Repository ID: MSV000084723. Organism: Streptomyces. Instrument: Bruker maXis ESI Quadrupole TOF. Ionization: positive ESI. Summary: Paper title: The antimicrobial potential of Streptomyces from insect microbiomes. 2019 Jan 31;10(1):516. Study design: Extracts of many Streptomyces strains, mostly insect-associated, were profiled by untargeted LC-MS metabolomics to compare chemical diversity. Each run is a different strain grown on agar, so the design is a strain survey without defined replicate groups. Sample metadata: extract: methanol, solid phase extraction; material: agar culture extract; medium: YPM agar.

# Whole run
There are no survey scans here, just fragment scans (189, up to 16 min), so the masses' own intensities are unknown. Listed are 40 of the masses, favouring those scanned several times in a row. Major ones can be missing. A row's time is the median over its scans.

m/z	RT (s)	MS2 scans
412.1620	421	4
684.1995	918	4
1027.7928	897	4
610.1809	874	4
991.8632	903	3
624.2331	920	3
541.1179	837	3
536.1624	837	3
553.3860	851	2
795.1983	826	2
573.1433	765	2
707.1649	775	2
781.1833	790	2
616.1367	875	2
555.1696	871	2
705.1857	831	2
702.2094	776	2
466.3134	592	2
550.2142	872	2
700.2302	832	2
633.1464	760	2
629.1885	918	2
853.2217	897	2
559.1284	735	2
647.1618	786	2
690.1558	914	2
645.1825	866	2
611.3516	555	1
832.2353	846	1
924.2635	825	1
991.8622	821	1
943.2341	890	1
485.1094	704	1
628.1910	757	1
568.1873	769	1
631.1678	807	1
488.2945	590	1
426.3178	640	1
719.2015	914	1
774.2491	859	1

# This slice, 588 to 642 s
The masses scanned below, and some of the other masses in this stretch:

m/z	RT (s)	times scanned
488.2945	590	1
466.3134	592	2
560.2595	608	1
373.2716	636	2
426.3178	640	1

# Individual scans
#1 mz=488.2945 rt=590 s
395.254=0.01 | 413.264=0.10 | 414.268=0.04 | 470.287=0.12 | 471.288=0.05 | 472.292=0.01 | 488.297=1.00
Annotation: Likely glycocholic acid, CC(CCC(=O)NCC(=O)O)C1CCC2C3C(O)CC4CC(O)CCC4(C)C3CC(O)C12C or a close isomer (C26H43NO6, [M+Na]+). Confidence 0.81. Class: Steroids and steroid derivatives.
Ranked candidates for C26H43NO6 [M+Na]+:
  glycocholic acid, CC(CCC(=O)NCC(=O)O)C1CCC2C3C(O)CC4CC(O)CCC4(C)C3CC(O)C12C (0.39)
  CC(CCC(=O)NCC(=O)O)C1CCC2C3CC(O)C4CC(O)CCC4(C)C3CC(O)C12C (0.11)
  CC(CCC(=O)NCC(=O)O)C1CCC2C3(O)CCC4CC(O)CCC4(C)C3CC(O)C12C (0.05)
  not listed (0.45)
Fragment ions:
  395.254: C24H36NaO3+ (loss of C2H7NO3)
  413.264: C24H38NaO4+ (loss of C2H5NO2)
  470.287: C26H41NNaO5+ (loss of H2O)
  488.297: C26H43NNaO6+ precursor

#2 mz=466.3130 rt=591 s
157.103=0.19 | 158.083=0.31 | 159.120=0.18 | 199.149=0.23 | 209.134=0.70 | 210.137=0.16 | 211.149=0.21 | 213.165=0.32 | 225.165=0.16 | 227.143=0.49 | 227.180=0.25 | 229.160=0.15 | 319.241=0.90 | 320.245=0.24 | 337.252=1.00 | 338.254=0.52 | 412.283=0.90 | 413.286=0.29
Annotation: Appears at about the same time as scan 1, and together they fit one molecule, C26H43NO6, as [M+Na]+ there and [M+H]+ here. C26H43NO6, [M+H]+: glycocholic acid or an isomer (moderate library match). CC(CCC(=O)NCC(=O)O)C1CCC2C3C(O)CC4CC(O)CCC4(C)C3CC(O)C12C.
Fragment ions:
  157.103: C12H13+
  158.083: C7H12NO3+
  199.149: C15H19+
  209.134: C16H17+
  211.149: C16H19+
  213.165: C16H21+
  225.165: C17H21+
  227.143: C16H19O+
  227.180: C17H23+
  229.160: C16H21O+
  319.241: C24H31+
  337.252: C24H33O+
  338.254: C16H36NO6+

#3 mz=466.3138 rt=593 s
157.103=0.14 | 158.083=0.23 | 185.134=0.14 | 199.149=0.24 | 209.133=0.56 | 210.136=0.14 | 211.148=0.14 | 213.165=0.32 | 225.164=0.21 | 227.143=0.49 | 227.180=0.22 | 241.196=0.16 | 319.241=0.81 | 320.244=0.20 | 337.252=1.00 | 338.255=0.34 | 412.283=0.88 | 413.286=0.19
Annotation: Comes out with scan 1, and the two masses fit one molecule, C26H43NO6, as [M+Na]+ there and [M+H]+ here. Formula C26H43NO6, ion [M+H]+. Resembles glycocholic acid (N(CC(=O)O)C(=O)CCC(C)C1CCC2C3C(O)CC4CC(O)CCC4(C)C3CC(O)C12C) but not peak for peak; possibly an isomer.
Fragment ions:
  157.103: C12H13+
  158.083: C7H12NO3+
  185.134: C14H17+
  199.149: C15H19+
  209.133: C16H17+
  211.148: C16H19+
  213.165: C16H21+
  225.164: C17H21+
  227.143: C16H19O+
  241.196: C18H25+
  319.241: C24H31+
  337.252: C24H33O+

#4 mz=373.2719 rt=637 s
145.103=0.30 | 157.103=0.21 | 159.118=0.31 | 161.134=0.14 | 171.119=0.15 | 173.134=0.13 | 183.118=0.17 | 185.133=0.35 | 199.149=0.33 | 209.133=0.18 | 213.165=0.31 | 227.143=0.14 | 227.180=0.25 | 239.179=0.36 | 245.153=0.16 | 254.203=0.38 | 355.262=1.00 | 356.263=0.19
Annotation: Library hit: cholic acid; C24H40O5; [M+H-2H2O]+; CC(CCC(=O)O)C1CCC2C3C(O)CC4CC(O)CCC4(C)C3CC(O)C12C. Stereochemistry is not determined.
Fragment ions:
  145.103: C11H13+
  157.103: C12H13+
  159.118: C12H15+
  161.134: C12H17+
  171.119: C13H15+
  173.134: C13H17+
  183.118: C14H15+
  185.133: C14H17+
  199.149: C15H19+
  213.165: C16H21+
  227.143: C16H19O+
  227.180: C17H23+
  239.179: C18H23+
  245.153: C16H21O2+
  355.262: C24H35O2+ (loss of H2O)

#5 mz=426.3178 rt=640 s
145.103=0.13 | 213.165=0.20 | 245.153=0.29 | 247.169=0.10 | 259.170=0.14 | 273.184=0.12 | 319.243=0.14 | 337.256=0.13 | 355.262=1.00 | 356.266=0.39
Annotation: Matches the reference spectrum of cholic acid. Formula C24H40O5, ion [M+NH4]+, structure CC(CCC(=O)O)C1CCC2C3C(O)CC4CC(O)CCC4(C)C3CC(O)C12C.
Fragment ions:
  213.165: C16H21+
  337.256: C24H33O+
  355.262: C24H35O2+

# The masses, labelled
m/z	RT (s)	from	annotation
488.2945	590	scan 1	likely glycocholic acid or an isomer, C26H43NO6 [M+Na]+
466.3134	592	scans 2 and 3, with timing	probably [M+H]+ of the molecule that gives 488.2945 (likely glycocholic acid or an isomer)
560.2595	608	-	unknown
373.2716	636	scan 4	putatively cholic acid, C24H40O5 [M+H-2H2O]+
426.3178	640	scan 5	putatively cholic acid, C24H40O5 [M+NH4]+

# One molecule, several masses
- At 590 s, 2 masses probably come from one molecule, likely glycocholic acid or an isomer (C26H43NO6): 488.2945 [M+Na]+ and 466.3134 [M+H]+.